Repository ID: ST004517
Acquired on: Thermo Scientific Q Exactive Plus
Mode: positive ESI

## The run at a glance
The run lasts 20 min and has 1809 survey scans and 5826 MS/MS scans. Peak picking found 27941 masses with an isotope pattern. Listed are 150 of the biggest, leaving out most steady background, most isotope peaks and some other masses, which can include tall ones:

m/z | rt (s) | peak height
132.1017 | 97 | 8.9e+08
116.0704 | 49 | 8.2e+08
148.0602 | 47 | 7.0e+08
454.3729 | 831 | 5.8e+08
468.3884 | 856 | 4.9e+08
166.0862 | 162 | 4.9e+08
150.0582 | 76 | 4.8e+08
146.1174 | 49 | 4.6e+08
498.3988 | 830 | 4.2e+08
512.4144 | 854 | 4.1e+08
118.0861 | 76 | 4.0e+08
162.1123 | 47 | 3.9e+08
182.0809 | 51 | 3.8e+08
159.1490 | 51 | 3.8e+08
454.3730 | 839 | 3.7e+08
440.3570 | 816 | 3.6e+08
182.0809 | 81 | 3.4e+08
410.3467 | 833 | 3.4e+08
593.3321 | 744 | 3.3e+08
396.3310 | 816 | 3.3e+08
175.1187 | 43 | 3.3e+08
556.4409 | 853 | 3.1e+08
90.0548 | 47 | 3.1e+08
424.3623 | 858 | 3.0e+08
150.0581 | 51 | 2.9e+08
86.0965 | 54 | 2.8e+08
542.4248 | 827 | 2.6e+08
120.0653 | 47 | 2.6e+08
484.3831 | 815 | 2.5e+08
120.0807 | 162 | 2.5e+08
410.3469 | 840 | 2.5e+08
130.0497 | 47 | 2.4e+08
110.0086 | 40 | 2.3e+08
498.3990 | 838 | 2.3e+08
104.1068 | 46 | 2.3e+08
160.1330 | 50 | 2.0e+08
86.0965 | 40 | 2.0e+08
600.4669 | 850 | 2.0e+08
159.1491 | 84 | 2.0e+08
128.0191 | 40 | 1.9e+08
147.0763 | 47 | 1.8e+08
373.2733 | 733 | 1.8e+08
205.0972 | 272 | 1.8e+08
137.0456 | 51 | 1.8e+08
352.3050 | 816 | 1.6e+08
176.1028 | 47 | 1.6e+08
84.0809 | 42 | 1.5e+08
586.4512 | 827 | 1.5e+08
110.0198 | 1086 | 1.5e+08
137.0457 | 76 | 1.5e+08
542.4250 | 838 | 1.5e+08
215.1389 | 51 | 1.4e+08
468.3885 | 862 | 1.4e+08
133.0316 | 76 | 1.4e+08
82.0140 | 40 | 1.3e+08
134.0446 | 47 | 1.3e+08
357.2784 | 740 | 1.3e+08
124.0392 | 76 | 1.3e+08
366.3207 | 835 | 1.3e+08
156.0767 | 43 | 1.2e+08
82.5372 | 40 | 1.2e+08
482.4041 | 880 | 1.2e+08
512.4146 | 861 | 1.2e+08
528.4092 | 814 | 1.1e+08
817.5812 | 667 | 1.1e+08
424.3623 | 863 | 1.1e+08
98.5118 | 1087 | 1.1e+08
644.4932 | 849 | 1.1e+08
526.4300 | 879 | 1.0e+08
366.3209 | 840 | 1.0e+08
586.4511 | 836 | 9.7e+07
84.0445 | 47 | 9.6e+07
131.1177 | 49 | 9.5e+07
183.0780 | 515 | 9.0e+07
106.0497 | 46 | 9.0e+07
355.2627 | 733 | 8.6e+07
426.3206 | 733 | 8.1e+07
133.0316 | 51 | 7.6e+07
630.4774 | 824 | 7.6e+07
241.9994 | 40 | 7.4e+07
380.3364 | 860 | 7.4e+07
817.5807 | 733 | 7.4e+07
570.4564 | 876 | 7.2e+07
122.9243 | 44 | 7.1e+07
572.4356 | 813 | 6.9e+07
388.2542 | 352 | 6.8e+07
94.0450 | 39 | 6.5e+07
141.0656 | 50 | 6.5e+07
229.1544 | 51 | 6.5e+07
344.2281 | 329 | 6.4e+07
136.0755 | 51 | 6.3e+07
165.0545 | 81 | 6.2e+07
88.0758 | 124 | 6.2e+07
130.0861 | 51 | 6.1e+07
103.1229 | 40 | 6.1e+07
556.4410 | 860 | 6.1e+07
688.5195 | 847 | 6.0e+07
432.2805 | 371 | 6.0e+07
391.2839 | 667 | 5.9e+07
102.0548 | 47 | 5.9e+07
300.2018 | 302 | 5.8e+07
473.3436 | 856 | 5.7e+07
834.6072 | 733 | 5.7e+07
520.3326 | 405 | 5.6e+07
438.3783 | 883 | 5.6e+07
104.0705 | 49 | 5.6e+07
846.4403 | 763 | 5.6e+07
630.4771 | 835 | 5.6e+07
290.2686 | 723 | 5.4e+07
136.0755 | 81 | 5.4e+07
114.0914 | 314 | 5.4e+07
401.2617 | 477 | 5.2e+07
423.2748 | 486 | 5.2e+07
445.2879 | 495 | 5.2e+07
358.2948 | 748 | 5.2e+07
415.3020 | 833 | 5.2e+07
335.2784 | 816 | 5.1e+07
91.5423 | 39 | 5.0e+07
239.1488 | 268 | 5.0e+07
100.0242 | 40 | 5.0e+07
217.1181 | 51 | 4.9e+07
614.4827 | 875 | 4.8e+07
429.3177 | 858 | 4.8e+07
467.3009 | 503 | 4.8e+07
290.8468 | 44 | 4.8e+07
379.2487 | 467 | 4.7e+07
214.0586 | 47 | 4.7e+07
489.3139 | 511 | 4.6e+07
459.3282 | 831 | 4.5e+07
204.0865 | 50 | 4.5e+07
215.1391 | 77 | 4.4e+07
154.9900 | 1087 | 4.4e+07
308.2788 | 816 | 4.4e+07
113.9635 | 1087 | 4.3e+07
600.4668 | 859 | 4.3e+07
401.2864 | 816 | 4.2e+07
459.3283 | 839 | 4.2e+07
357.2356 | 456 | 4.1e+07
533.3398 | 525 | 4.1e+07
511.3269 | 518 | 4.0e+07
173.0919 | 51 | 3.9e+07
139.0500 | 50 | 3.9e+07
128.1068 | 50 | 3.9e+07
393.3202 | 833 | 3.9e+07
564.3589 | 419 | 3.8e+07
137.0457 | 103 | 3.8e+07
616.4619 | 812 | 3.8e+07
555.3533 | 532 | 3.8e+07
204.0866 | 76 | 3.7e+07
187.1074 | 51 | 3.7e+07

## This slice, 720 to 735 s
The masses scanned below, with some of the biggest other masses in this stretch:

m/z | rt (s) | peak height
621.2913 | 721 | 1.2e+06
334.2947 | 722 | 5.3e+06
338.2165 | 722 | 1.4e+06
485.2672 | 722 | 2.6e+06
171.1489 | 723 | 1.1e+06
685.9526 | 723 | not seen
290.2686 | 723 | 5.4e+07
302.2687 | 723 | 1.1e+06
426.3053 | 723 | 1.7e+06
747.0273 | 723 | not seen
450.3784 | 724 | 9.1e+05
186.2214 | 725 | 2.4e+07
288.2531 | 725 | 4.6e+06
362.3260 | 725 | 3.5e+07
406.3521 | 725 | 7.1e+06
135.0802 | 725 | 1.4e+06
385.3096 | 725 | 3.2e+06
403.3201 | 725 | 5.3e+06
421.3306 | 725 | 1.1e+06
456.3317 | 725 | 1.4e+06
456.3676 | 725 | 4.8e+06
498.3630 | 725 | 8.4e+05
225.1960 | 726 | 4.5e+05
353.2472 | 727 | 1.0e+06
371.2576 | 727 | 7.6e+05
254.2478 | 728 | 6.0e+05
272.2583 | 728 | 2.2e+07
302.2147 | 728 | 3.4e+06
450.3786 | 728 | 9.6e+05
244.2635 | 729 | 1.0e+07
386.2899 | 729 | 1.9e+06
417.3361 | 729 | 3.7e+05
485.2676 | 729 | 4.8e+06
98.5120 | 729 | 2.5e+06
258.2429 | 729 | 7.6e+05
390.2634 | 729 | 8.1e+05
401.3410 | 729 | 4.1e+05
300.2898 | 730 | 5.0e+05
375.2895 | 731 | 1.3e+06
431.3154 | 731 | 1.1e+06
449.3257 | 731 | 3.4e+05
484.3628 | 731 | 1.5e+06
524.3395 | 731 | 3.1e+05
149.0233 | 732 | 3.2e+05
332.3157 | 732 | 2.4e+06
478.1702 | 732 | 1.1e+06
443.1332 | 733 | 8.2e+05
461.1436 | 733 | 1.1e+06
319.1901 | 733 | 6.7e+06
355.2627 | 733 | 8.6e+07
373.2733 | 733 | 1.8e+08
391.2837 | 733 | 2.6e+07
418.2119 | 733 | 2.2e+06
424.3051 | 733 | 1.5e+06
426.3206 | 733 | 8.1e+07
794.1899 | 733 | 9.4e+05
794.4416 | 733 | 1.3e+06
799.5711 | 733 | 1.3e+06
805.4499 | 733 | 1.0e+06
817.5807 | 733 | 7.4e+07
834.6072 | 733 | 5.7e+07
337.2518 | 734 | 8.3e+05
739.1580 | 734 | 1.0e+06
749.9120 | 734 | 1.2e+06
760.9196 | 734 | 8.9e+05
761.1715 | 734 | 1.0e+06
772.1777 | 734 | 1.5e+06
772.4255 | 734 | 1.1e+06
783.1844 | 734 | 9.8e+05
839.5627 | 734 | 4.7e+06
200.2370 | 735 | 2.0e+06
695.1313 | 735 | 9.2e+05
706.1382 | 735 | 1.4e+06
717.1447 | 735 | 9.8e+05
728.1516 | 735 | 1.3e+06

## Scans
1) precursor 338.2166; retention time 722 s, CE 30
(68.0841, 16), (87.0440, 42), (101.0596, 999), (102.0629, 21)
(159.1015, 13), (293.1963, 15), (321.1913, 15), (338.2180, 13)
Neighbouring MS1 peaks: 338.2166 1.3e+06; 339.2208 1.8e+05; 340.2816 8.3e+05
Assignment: Formula only (level 4): C15H28O7, [M+NH4]+.
Annotated peaks:
- 87.0440 = C4H7O2+
- 101.0596 = C5H9O2+
- 338.2180 = C15H32NO7+ (precursor)

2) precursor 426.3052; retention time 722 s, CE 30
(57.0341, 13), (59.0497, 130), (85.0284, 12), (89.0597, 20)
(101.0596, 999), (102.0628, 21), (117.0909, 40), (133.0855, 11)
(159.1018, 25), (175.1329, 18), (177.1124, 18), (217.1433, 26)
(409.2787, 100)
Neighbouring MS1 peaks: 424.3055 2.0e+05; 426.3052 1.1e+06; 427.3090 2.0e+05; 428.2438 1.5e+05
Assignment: Ion C20H44NO8+, likely [M+NH4]+ of C20H40O8; structure open. (p = 0.92). Likely class: Carboxylic acids and derivatives.
Annotated peaks:
- 59.0497 = C3H7O+
- 101.0596 = C5H9O2+
- 409.2787 = C20H41O8+ loss of NH3
Ranked candidates for C20H40O8 [M+NH4]+:
- CC(=O)OCC(C)OCC(C)OCC(C)OCC(C)OCC(C)OCC(C)O (in silico), p=0.11
- CC(=O)OC(C)COC(C)COC(C)COC(C)COC(C)COC(C)CO (in silico), p=0.03
- none of these, p=0.86

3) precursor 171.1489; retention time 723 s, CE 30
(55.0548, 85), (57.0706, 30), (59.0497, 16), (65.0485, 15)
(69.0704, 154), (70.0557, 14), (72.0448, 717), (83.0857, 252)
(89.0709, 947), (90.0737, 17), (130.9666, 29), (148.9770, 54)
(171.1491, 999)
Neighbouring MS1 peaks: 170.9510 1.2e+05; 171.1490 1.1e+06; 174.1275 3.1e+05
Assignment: Ion C9H19N2O+, likely [M+H]+ of C9H18N2O; structure open. (p = 0.89).
Annotated peaks:
- 55.0548 = C4H7+
- 69.0704 = C5H9+
- 72.0448 = C3H6NO+ loss of C6H13N
- 83.0857 = C6H11+ loss of C3H8N2O
- 89.0709 = C3H9N2O+ loss of C6H10
- 171.1491 = C9H19N2O+ (precursor)
Ranked candidates for C9H18N2O [M+H]+:
- 3-Cyclohexyl-1,1-dimethylurea, CN(C)C(=O)NC1CCCCC1, p=0.28
- none of these, p=0.72

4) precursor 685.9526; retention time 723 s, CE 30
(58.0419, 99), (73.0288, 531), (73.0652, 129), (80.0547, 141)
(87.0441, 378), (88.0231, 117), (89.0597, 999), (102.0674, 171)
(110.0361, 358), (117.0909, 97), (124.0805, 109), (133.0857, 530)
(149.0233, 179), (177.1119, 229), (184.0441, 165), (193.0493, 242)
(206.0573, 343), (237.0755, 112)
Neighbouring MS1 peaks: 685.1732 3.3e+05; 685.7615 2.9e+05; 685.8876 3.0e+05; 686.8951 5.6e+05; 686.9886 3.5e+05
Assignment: Small ions: 117.0909 C6H13O2+, 89.0597 C4H9O2+, 87.0441 C4H7O2+, 73.0652 C4H9O+, 73.0288 C3H5O2+. Often a marker: 89.0597 (polyethylene glycol unit); isomers are possible. No formula scored well. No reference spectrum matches.

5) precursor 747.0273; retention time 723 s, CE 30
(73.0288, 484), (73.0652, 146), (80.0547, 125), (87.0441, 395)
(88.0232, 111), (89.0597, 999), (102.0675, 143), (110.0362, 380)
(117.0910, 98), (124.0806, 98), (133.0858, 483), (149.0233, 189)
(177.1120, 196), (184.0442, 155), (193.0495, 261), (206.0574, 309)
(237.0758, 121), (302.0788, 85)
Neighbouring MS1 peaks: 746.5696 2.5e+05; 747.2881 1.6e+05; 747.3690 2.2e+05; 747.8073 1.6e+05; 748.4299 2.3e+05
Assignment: Small ions: 117.0910 C6H13O2+, 89.0597 C4H9O2+, 87.0441 C4H7O2+, 73.0652 C4H9O+, 73.0288 C3H5O2+. Often a marker: 89.0597 (polyethylene glycol unit); isomers are possible. No formula scored well. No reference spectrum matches.

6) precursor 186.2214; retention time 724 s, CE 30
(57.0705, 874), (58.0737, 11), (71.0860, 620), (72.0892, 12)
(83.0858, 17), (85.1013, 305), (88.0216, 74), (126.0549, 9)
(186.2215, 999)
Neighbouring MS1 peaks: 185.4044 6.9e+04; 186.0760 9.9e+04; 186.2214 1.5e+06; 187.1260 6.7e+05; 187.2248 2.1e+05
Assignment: Composition C12H28N+; not identified further. (p = 1.00). Likely class: Organonitrogen compounds.
Annotated peaks:
- 57.0705 = C4H9+
- 71.0860 = C5H11+
- 85.1013 = C6H13+
- 186.2215 = C12H28N+ (precursor)

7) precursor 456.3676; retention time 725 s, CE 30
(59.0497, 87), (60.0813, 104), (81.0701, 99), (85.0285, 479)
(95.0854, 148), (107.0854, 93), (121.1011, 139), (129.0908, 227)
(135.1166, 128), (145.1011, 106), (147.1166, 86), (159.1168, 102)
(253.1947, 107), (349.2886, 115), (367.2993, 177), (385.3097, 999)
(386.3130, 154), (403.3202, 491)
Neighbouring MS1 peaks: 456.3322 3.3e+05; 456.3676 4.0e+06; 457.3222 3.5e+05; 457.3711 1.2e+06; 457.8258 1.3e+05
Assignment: Level 3: CAR 19:1;O | C26H49NO5 | [M+H]+. The places of the oxygens and of any double bond are not determined.
Annotated peaks:
- 59.0497 = C3H7O+
- 60.0813 = C3H10N+
- 81.0701 = C6H9+
- 85.0285 = C4H5O2+
- 95.0854 = C7H11+
- 107.0854 = C8H11+
- 121.1011 = C9H13+
- 129.0908 = C7H13O2+
- 135.1166 = C10H15+
- 145.1011 = C11H13+
- 147.1166 = C11H15+
- 159.1168 = C12H15+
- 367.2993 = C26H39O+
- 385.3097 = C26H41O2+
- 403.3202 = C26H43O3+ loss of 2 H2O + NH3

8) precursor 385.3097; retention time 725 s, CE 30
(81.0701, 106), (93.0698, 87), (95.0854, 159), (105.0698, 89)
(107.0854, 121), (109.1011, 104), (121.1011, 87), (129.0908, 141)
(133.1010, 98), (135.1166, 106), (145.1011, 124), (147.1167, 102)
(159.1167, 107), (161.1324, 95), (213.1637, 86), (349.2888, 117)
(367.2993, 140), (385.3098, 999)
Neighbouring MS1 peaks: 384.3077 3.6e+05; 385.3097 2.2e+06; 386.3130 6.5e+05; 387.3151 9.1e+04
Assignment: Appears at about the same time as scan 7, whose fragments include this mass, so it may be a piece broken off in the ion source. From this scan alone: Composition C26H41O2+; not identified further. (p = 1.00). Likely class: Steroids and steroid derivatives.
Annotated peaks:
- 81.0701 = C6H9+
- 93.0698 = C7H9+
- 95.0854 = C7H11+
- 105.0698 = C8H9+
- 107.0854 = C8H11+
- 109.1011 = C8H13+
- 121.1011 = C9H13+
- 129.0908 = C7H13O2+
- 135.1166 = C10H15+
- 145.1011 = C11H13+
- 147.1167 = C11H15+
- 159.1167 = C12H15+
- 161.1324 = C12H17+
- 213.1637 = C16H21+
- 349.2888 = C26H37+ loss of 2 H2O
- 367.2993 = C26H39O+ loss of H2O
- 385.3098 = C26H41O2+ (precursor)

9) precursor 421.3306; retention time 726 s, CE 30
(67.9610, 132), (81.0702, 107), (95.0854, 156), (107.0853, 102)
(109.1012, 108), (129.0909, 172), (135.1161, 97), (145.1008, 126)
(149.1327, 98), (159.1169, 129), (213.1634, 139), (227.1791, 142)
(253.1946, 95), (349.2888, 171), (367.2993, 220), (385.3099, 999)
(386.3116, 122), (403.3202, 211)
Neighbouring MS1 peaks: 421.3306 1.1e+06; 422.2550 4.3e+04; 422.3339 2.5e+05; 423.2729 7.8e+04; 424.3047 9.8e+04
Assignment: Composition C26H45O4+; not identified further. (p = 1.00). Likely class: Steroids and steroid derivatives.
Annotated peaks:
- 81.0702 = C6H9+
- 95.0854 = C7H11+
- 107.0853 = C8H11+
- 109.1012 = C8H13+
- 129.0909 = C7H13O2+
- 135.1161 = C10H15+
- 145.1008 = C11H13+
- 149.1327 = C11H17+
- 159.1169 = C12H15+
- 213.1634 = C16H21+
- 227.1791 = C17H23+
- 349.2888 = C26H37+
- 367.2993 = C26H39O+ loss of 3 H2O
- 385.3099 = C26H41O2+ loss of 2 H2O
- 403.3202 = C26H43O3+ loss of H2O

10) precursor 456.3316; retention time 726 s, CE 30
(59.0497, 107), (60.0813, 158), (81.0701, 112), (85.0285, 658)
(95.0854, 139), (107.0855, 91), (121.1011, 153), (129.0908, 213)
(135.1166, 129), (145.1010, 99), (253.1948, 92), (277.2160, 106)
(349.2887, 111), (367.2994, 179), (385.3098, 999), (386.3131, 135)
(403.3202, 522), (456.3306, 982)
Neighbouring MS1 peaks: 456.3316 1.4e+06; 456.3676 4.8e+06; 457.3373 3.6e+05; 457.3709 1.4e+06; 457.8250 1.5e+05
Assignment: Ion formula probably C25H46NO6+. This spectrum alone may not be enough to confirm it. The spectrum may be mixed.

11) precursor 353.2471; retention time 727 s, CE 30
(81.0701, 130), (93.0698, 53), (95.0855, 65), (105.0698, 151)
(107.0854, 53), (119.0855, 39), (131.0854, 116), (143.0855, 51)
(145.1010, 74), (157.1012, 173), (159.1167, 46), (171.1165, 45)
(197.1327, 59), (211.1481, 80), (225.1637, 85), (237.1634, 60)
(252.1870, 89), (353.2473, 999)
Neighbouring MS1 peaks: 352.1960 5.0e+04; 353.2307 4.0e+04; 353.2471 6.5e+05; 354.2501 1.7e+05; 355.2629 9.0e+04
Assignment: Composition C24H33O2+; not identified further. (p = 0.99). Likely class: Steroids and steroid derivatives.
Annotated peaks:
- 81.0701 = C6H9+
- 93.0698 = C7H9+
- 95.0855 = C7H11+
- 105.0698 = C8H9+
- 107.0854 = C8H11+
- 119.0855 = C9H11+
- 131.0854 = C10H11+
- 143.0855 = C11H11+
- 145.1010 = C11H13+
- 157.1012 = C12H13+
- 159.1167 = C12H15+
- 171.1165 = C13H15+
- 197.1327 = C15H17+
- 211.1481 = C16H19+
- 225.1637 = C17H21+
- 237.1634 = C18H21+
- 252.1870 = C19H24+•
- 353.2473 = C24H33O2+ (precursor)

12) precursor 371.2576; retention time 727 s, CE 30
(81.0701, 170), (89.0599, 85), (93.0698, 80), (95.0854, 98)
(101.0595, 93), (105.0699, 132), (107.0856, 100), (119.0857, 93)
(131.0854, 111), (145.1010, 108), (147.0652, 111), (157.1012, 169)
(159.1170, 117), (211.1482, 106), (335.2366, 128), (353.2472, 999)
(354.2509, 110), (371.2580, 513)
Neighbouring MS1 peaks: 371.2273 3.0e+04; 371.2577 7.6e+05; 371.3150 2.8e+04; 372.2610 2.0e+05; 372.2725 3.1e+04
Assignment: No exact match. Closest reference: ChenoDeoxyCholic acid, CC(CCC(=O)O)C1CCC2C3C(O)CC4CC(O)CCC4(C)C3CCC12C ([M+H-H2O]+ 375.2894), shifted by -4.0313 (-H4). That gives C24H35O3+. The link is tentative.
Annotated peaks:
- 81.0701 = C6H9+
- 93.0698 = C7H9+
- 95.0854 = C7H11+
- 101.0595 = C5H9O2+
- 105.0699 = C8H9+
- 107.0856 = C8H11+
- 119.0857 = C9H11+
- 131.0854 = C10H11+
- 145.1010 = C11H13+
- 157.1012 = C12H13+
- 159.1170 = C12H15+
- 211.1482 = C16H19+
- 335.2366 = C24H31O+ loss of 2 H2O
- 353.2472 = C24H33O2+ loss of H2O
- 371.2580 = C24H35O3+ (precursor)

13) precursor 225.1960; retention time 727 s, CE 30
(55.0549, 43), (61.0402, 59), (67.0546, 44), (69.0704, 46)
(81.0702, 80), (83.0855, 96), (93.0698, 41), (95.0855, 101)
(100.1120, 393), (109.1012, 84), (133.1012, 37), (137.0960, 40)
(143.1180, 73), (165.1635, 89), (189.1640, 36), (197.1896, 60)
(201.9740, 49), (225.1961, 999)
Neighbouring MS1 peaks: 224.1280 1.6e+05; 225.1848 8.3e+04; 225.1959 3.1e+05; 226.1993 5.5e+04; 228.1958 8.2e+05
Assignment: Ion C13H25N2O+, likely [M+H]+ of C13H24N2O; structure open. (p = 0.98).
Annotated peaks:
- 55.0549 = C4H7+
- 67.0546 = C5H7+
- 69.0704 = C5H9+
- 81.0702 = C6H9+
- 83.0855 = C6H11+
- 93.0698 = C7H9+
- 95.0855 = C7H11+
- 100.1120 = C6H14N+
- 109.1012 = C8H13+
- 137.0960 = C9H13O+ loss of C4H12N2
- 143.1180 = C7H15N2O+ loss of C6H10
- 165.1635 = C12H21+ loss of CH4N2O
- 225.1961 = C13H25N2O+ (precursor)

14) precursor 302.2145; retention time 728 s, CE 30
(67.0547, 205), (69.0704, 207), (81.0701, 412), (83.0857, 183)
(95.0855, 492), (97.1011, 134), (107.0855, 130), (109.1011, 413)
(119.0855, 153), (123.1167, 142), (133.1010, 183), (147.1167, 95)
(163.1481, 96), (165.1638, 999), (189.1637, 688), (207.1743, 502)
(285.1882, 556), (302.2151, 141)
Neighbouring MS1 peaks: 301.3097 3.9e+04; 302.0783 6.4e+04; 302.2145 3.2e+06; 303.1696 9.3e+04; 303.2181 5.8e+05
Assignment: Composition C16H32NO2S+; not identified further. (p = 0.97).
Annotated peaks:
- 67.0547 = C5H7+
- 69.0704 = C5H9+
- 81.0701 = C6H9+
- 83.0857 = C6H11+
- 95.0855 = C7H11+
- 97.1011 = C7H13+
- 107.0855 = C8H11+
- 109.1011 = C8H13+
- 119.0855 = C9H11+
- 123.1167 = C9H15+
- 147.1167 = C11H15+
- 163.1481 = C12H19+
- 165.1638 = C12H21+
- 189.1637 = C14H21+
- 207.1743 = C14H23O+
- 285.1882 = C16H29O2S+ loss of NH3
- 302.2151 = C16H32NO2S+ (precursor)

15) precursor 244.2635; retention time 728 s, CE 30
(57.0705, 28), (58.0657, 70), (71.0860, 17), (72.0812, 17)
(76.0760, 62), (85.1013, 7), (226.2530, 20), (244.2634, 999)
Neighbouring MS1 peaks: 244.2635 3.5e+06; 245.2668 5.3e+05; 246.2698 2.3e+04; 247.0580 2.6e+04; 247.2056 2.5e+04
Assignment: Ion C15H34NO+, likely [M+H]+ of C15H33NO; structure open. (p = 0.94). Likely class: Organonitrogen compounds.
Annotated peaks:
- 57.0705 = C4H9+
- 58.0657 = C3H8N+
- 71.0860 = C5H11+
- 72.0812 = C4H10N+
- 76.0760 = C3H10NO+
- 85.1013 = C6H13+
- 226.2530 = C15H32N+ loss of H2O
- 244.2634 = C15H34NO+ (precursor)
Ranked candidates for C15H33NO [M+H]+:
- 2-[dodecyl(methyl)amino]ethanol, CCCCCCCCCCCCN(C)CCO, p=0.17
- none of these, p=0.83

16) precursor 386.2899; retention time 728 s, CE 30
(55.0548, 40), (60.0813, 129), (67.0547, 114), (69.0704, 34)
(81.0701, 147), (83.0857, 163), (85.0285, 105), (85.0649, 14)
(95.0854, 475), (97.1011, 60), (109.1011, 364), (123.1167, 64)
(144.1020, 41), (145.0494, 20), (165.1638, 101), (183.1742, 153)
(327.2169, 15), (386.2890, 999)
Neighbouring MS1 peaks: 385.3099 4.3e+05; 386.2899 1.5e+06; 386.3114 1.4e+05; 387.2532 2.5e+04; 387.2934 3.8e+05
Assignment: Composition C21H40NO5+; not identified further. (p = 1.00). Likely class: Fatty Acyls.
Annotated peaks:
- 55.0548 = C4H7+
- 60.0813 = C3H10N+
- 67.0547 = C5H7+
- 69.0704 = C5H9+
- 81.0701 = C6H9+
- 83.0857 = C6H11+
- 85.0285 = C4H5O2+
- 95.0854 = C7H11+
- 97.1011 = C7H13+
- 109.1011 = C8H13+
- 123.1167 = C9H15+
- 144.1020 = C7H14NO2+
- 145.0494 = C6H9O4+
- 165.1638 = C12H21+
- 183.1742 = C12H23O+
- 386.2890 = C21H40NO5+ (precursor)

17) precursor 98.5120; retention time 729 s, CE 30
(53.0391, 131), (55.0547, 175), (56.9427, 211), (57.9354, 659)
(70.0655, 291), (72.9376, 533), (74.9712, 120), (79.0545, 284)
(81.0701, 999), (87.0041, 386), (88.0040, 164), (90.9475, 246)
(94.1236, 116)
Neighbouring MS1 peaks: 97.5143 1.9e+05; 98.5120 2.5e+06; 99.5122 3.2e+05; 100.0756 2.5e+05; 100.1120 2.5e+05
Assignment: No formula scored well. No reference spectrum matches.

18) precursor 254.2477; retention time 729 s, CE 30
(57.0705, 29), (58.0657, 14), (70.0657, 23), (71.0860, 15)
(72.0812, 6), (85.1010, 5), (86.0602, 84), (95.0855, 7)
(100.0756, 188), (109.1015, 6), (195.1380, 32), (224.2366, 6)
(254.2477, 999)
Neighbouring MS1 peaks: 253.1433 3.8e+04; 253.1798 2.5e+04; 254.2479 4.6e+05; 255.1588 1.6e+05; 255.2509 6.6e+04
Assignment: Composition C16H32NO+; not identified further. (p = 0.99).
Annotated peaks:
- 57.0705 = C4H9+
- 58.0657 = C3H8N+
- 70.0657 = C4H8N+
- 71.0860 = C5H11+
- 86.0602 = C4H8NO+
- 100.0756 = C5H10NO+
- 254.2477 = C16H32NO+ (precursor)

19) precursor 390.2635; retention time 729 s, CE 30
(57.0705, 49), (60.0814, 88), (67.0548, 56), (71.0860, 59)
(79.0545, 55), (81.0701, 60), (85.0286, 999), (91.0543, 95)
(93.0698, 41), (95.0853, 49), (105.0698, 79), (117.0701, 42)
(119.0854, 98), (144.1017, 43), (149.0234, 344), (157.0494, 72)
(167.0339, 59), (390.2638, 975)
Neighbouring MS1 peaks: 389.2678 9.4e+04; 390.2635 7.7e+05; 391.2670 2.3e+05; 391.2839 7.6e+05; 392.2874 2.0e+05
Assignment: Composition C23H36NO4+; not identified further. (p = 0.99). Likely class: Fatty Acyls.
Annotated peaks:
- 57.0705 = C4H9+
- 60.0814 = C3H10N+
- 67.0548 = C5H7+
- 71.0860 = C5H11+
- 79.0545 = C6H7+
- 81.0701 = C6H9+
- 85.0286 = C4H5O2+
- 91.0543 = C7H7+
- 93.0698 = C7H9+
- 95.0853 = C7H11+
- 105.0698 = C8H9+
- 117.0701 = C9H9+
- 119.0854 = C9H11+
- 144.1017 = C7H14NO2+
- 149.0234 = C8H5O3+
- 157.0494 = C7H9O4+
- 167.0339 = C8H7O4+
- 390.2638 = C23H36NO4+ (precursor)

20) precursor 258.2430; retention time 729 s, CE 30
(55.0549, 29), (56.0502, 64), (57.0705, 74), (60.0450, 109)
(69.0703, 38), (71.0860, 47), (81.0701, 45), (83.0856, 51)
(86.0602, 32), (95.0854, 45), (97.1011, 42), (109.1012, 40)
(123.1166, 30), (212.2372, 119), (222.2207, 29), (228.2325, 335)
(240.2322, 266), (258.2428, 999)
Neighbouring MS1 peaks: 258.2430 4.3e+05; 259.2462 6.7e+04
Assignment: Composition C15H32NO2+; not identified further. (p = 1.00).
Annotated peaks:
- 55.0549 = C4H7+
- 56.0502 = C3H6N+
- 57.0705 = C4H9+
- 60.0450 = C2H6NO+
- 69.0703 = C5H9+
- 71.0860 = C5H11+
- 81.0701 = C6H9+
- 83.0856 = C6H11+
- 86.0602 = C4H8NO+
- 95.0854 = C7H11+
- 97.1011 = C7H13+
- 109.1012 = C8H13+
- 123.1166 = C9H15+
- 212.2372 = C14H30N+ loss of CH2O2
- 222.2207 = C15H28N+ loss of 2 H2O
- 228.2325 = C14H30NO+ loss of CH2O
- 240.2322 = C15H30NO+ loss of H2O
- 258.2428 = C15H32NO2+ (precursor)

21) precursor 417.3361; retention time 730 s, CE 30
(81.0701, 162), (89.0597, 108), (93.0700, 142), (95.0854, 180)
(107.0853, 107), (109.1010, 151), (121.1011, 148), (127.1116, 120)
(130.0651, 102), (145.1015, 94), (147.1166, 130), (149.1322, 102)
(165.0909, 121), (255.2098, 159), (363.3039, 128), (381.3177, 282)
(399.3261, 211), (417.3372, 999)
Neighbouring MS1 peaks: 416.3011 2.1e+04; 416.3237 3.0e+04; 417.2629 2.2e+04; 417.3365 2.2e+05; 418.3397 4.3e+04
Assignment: Composition C27H45O3+; not identified further. (p = 1.00). Likely class: Steroids and steroid derivatives.
Annotated peaks:
- 81.0701 = C6H9+
- 93.0700 = C7H9+
- 95.0854 = C7H11+
- 107.0853 = C8H11+
- 109.1010 = C8H13+
- 121.1011 = C9H13+
- 127.1116 = C8H15O+
- 145.1015 = C11H13+
- 147.1166 = C11H15+
- 149.1322 = C11H17+
- 165.0909 = C10H13O2+
- 255.2098 = C19H27+
- 363.3039 = C27H39+ loss of 3 H2O
- 399.3261 = C27H43O2+ loss of H2O
- 417.3372 = C27H45O3+ (precursor)
Ranked candidates for C27H44O3 [M+H]+:
- Secalciferol, C=C1CCC(O)CC1=CC=C1CCCC2(C)C1CCC2C(C)CCC(O)C(C)(C)O, p=0.19
- CC(C)C(=O)CCC(C)C1C(O)CC2C3CC=C4CC(O)CCC4(C)C3CCC21C, p=0.06
- CC(CCC(O)C(C)(C)O)C1CCC2C3=CC=C4CC(O)CCC4(C)C3CCC21C, p=0.04
- 20S,23-dihydroxycholecalciferol, C=C1CCC(O)CC1=CC=C1CCCC2(C)C1CCC2C(C)(O)CC(O)CC(C)C, p=0.04
- none of these, p=0.67

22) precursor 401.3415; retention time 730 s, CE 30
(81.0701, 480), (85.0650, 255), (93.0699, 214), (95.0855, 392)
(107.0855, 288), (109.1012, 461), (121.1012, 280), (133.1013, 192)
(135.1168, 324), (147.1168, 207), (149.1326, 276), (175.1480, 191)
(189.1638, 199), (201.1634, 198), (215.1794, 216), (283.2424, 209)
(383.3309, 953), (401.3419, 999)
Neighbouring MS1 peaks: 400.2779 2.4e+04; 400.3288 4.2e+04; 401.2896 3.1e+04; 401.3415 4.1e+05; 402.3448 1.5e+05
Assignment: Composition C27H45O2+; not identified further. (p = 0.99). Likely class: Steroids and steroid derivatives.
Annotated peaks:
- 81.0701 = C6H9+
- 85.0650 = C5H9O+
- 93.0699 = C7H9+
- 95.0855 = C7H11+
- 107.0855 = C8H11+
- 109.1012 = C8H13+
- 121.1012 = C9H13+
- 135.1168 = C10H15+
- 147.1168 = C11H15+
- 149.1326 = C11H17+
- 175.1480 = C13H19+
- 189.1638 = C14H21+
- 201.1634 = C15H21+
- 215.1794 = C16H23+
- 283.2424 = C21H31+
- 383.3309 = C27H43O+ loss of H2O
- 401.3419 = C27H45O2+ (precursor)

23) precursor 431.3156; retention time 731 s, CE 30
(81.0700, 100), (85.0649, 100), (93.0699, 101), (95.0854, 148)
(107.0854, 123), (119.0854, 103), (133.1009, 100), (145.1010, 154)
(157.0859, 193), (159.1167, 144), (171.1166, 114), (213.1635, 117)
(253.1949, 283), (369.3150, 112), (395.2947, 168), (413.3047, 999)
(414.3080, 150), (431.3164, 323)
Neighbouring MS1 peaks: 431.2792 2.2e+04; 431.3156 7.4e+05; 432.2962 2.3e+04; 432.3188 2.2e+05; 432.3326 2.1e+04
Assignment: Composition C27H43O4+; not identified further. (p = 1.00). Likely class: Steroids and steroid derivatives.
Annotated peaks:
- 81.0700 = C6H9+
- 85.0649 = C5H9O+
- 93.0699 = C7H9+
- 95.0854 = C7H11+
- 107.0854 = C8H11+
- 119.0854 = C9H11+
- 145.1010 = C11H13+
- 157.0859 = C8H13O3+
- 159.1167 = C12H15+
- 171.1166 = C13H15+
- 213.1635 = C16H21+
- 253.1949 = C19H25+
- 369.3150 = C26H41O+ loss of CH2O3
- 395.2947 = C27H39O2+ loss of 2 H2O
- 413.3047 = C27H41O3+ loss of H2O
- 431.3164 = C27H43O4+ (precursor)

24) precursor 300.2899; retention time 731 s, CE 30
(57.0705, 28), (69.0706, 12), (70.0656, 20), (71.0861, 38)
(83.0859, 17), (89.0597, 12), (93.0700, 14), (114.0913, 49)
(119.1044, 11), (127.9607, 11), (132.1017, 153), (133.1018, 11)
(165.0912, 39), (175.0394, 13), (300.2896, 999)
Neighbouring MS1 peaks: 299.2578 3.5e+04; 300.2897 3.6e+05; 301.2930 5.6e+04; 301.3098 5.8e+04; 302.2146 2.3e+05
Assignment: Composition C18H38NO2+; not identified further. (p = 1.00).
Annotated peaks:
- 57.0705 = C4H9+
- 69.0706 = C5H9+
- 70.0656 = C4H8N+
- 71.0861 = C5H11+
- 83.0859 = C6H11+
- 93.0700 = C7H9+
- 114.0913 = C6H12NO+
- 132.1017 = C6H14NO2+
- 300.2896 = C18H38NO2+ (precursor)

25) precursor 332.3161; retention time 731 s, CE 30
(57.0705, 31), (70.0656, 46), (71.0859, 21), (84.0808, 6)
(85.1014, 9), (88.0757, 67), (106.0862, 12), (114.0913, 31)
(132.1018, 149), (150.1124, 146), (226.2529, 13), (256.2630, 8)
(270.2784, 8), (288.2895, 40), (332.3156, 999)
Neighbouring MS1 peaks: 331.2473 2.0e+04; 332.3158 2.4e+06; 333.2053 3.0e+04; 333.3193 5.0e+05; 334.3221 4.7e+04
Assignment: Composition C19H42NO3+; not identified further. (p = 0.99). Likely class: Organonitrogen compounds.
Annotated peaks:
- 57.0705 = C4H9+
- 70.0656 = C4H8N+
- 71.0859 = C5H11+
- 85.1014 = C6H13+
- 88.0757 = C4H10NO+
- 106.0862 = C4H12NO2+
- 114.0913 = C6H12NO+
- 132.1018 = C6H14NO2+
- 150.1124 = C6H16NO3+
- 226.2529 = C15H32N+
- 256.2630 = C16H34NO+ loss of C3H8O2
- 270.2784 = C17H36NO+ loss of C2H6O2
- 288.2895 = C17H38NO2+ loss of C2H4O
- 332.3156 = C19H42NO3+ (precursor)

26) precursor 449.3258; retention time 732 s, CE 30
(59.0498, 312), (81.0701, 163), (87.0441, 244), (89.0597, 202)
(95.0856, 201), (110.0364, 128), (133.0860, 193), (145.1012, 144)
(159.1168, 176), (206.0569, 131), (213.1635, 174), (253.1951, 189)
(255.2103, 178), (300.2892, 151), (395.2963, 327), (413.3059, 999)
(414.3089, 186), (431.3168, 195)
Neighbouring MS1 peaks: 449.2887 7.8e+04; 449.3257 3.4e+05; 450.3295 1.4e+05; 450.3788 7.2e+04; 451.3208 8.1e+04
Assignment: Composition C27H45O5+; not identified further. (p = 0.99).
Annotated peaks:
- 59.0498 = C3H7O+
- 81.0701 = C6H9+
- 87.0441 = C4H7O2+
- 95.0856 = C7H11+
- 110.0364 = C6H6O2+•
- 145.1012 = C11H13+
- 159.1168 = C12H15+
- 206.0569 = C11H10O4+•
- 213.1635 = C16H21+
- 255.2103 = C19H27+
- 413.3059 = C27H41O3+ loss of 2 H2O
- 431.3168 = C27H43O4+ loss of H2O
Ranked candidates:
- CC(=CCCC(C)C1CCC2C3C(O)CC4CC(O)CCC4(C)C3CC(O)C12C)C(=O)O as [M+H]+, p=0.07
- CC(CCC(O)C(C)C(=O)O)C1CCC2C3C(O)CC4CC(O)CCC4(C)C3CC(O)C12C as [M+H-H2O]+, p=0.04
- none of these, p=0.89

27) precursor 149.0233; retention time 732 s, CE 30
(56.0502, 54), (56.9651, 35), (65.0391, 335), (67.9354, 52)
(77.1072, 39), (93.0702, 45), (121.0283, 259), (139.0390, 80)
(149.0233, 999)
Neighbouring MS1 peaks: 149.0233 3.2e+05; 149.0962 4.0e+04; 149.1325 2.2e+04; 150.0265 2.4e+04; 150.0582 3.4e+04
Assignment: Composition C8H5O3+; not identified further. (p = 1.00).
Annotated peaks:
- 65.0391 = C5H5+ loss of C3O3
- 121.0283 = C7H5O2+ loss of CO
- 149.0233 = C8H5O3+ (precursor)

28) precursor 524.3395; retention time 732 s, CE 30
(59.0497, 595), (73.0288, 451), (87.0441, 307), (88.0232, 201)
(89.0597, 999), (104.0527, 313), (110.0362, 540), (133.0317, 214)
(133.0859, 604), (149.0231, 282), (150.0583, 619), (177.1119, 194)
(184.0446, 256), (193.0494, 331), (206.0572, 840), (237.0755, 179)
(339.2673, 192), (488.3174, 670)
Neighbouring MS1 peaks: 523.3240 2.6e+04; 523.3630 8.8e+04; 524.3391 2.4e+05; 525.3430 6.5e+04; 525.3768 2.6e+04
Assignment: Precursor loses 2 H2O to 488.3174. Small ions: 89.0597 C4H9O2+, 87.0441 C4H7O2+, 73.0288 C3H5O2+, 59.0497 C3H7O+. Often a marker: 89.0597 (polyethylene glycol unit); isomers are possible. No formula scored well. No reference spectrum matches.

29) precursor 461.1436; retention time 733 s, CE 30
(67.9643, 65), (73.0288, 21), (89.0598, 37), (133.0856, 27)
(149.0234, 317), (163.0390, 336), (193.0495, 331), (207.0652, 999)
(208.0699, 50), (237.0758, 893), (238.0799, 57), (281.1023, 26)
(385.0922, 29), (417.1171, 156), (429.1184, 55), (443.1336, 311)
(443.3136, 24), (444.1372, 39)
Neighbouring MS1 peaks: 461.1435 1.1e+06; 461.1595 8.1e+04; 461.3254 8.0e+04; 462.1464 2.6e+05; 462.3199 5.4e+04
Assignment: Composition C23H25O10+; not identified further. (p = 0.99). Likely class: Carboxylic acids and derivatives.
Annotated peaks:
- 149.0234 = C8H5O3+
- 163.0390 = C9H7O3+
- 193.0495 = C10H9O4+
- 207.0652 = C11H11O4+
- 237.0758 = C12H13O5+
- 417.1171 = C21H21O9+ loss of C2H4O
- 429.1184 = C22H21O9+ loss of CH4O
- 443.1336 = C23H23O9+ loss of H2O

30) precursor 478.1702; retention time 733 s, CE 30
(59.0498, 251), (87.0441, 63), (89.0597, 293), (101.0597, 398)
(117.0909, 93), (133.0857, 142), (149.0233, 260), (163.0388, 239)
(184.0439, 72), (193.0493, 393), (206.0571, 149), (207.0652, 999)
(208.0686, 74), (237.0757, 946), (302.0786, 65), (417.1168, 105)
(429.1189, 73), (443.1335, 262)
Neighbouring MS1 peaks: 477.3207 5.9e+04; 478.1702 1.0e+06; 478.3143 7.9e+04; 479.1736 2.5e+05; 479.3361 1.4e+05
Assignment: Comes out with scan 29, and the two masses fit one molecule, C23H24O10, as [M+H]+ there and [M+NH4]+ here. So this ion is probably C23H28NO10+.
Annotated peaks:
- 59.0498 = C3H7O+
- 87.0441 = C4H7O2+
- 89.0597 = C4H9O2+
- 101.0597 = C5H9O2+
- 117.0909 = C6H13O2+
- 149.0233 = C8H5O3+
- 163.0388 = C9H7O3+
- 193.0493 = C10H9O4+
- 206.0571 = C11H10O4+•
- 207.0652 = C11H11O4+
- 237.0757 = C12H13O5+
- 417.1168 = C21H21O9+ loss of C2H7NO
- 429.1189 = C22H21O9+
- 443.1335 = C23H23O9+ loss of H2O + NH3

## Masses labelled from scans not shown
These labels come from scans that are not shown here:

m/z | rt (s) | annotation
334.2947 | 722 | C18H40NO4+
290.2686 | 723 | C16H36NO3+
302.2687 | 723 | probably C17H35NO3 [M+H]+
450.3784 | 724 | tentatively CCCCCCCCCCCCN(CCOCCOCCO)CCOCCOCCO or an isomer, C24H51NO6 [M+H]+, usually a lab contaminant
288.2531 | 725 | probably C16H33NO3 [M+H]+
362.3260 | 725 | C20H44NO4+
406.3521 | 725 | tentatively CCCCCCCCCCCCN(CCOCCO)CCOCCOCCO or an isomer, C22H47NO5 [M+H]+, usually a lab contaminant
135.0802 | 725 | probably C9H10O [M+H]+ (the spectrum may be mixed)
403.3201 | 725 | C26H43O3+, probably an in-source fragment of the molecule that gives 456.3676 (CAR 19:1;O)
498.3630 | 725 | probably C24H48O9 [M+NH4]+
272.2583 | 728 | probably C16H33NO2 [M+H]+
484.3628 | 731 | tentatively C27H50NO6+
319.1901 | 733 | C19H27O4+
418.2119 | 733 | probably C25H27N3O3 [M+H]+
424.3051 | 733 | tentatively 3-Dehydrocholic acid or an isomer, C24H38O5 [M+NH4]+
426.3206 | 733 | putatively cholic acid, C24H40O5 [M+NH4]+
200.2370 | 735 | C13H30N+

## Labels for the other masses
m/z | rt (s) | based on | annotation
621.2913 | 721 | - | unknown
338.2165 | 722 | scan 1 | probably C15H28O7 [M+NH4]+
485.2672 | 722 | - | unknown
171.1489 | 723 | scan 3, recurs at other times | probably C9H18N2O [M+H]+ (perhaps background, or a peak's tail)
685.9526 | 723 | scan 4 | unknown
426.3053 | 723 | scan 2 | probably C20H40O8 [M+NH4]+
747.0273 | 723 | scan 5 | unknown
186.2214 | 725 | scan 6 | C12H28N+
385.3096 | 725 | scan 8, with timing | C26H41O2+, probably an in-source fragment of the molecule that gives 456.3676 (CAR 19:1;O)
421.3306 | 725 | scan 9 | C26H45O4+
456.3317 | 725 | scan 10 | tentatively C25H46NO6+ (the spectrum may be mixed)
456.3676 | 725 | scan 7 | CAR 19:1;O, C26H49NO5 [M+H]+
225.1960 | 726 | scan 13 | probably C13H24N2O [M+H]+
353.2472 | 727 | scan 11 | C24H33O2+
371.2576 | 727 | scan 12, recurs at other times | C24H35O3+ (perhaps background, or a peak's tail)
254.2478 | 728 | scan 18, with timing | probably [M+H-H2O]+ of the molecule that gives 272.2583 (C16H33NO2)
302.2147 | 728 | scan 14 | C16H32NO2S+
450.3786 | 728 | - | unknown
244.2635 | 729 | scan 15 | probably C15H33NO [M+H]+
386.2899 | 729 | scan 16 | C21H40NO5+
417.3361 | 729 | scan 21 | C27H45O3+
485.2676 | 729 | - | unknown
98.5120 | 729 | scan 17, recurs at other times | unknown (perhaps background, or a peak's tail)
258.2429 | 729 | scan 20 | C15H32NO2+
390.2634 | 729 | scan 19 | C23H36NO4+
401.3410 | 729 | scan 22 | C27H45O2+
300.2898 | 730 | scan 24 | C18H38NO2+
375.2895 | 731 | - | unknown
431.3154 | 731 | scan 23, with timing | probably [M+H-2H2O]+ of the molecule that gives 484.3628 (tentatively C27H46O6)
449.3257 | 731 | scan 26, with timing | probably [M+H-H2O]+ of the molecule that gives 484.3628 (tentatively C27H46O6)
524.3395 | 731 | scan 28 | unknown
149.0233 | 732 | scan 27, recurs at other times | C8H5O3+ (perhaps background, or a peak's tail)
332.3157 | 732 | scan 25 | C19H42NO3+
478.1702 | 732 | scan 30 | probably C23H24O10 [M+NH4]+
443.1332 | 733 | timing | probably [M+H-H2O]+ of the molecule that gives 478.1702 (C23H24O10)
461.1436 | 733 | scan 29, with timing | probably [M+H]+ of the molecule that gives 478.1702 (C23H24O10)
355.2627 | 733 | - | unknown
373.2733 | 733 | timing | probably [M+H-2H2O]+ of the molecule that gives 426.3206 (putatively cholic acid)
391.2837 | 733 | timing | probably [M+H-H2O]+ of the molecule that gives 426.3206 (putatively cholic acid)
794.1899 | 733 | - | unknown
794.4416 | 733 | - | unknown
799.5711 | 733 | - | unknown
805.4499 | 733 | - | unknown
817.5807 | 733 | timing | probably [2M+H]+ of the molecule that gives 426.3206 (putatively cholic acid)
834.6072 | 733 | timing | probably [2M+NH4]+ of the molecule that gives 426.3206 (putatively cholic acid)
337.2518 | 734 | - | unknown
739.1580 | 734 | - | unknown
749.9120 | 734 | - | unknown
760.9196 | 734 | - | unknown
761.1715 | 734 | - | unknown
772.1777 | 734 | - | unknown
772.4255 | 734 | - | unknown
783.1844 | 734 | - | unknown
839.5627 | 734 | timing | probably [2M+Na]+ of the molecule that gives 426.3206 (putatively cholic acid)
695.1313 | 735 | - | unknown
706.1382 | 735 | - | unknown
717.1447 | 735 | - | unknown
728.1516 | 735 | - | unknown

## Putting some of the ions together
- At 725 s, 3 masses probably come from one molecule, CAR 19:1;O (C26H49NO5): 456.3676 [M+H]+, 385.3096 fragment and 403.3201 fragment.
- At 728 s, 2 masses probably come from one molecule, C16H33NO2: 272.2583 [M+H]+ and 254.2478 [M+H-H2O]+.
- At 731 s, 3 masses probably come from one molecule, C27H46O6: 484.3628 [M+NH4]+, 449.3257 [M+H-H2O]+ and 431.3154 [M+H-2H2O]+.
- At 732 s, 3 masses probably come from one molecule, C23H24O10: 478.1702 [M+NH4]+, 461.1436 [M+H]+ and 443.1332 [M+H-H2O]+.
- At 733 s, 6 masses probably come from one molecule, putatively cholic acid (C24H40O5): 426.3206 [M+NH4]+, 391.2837 [M+H-H2O]+, 373.2733 [M+H-2H2O]+, 817.5807 [2M+H]+, 839.5627 [2M+Na]+ and 834.6072 [2M+NH4]+.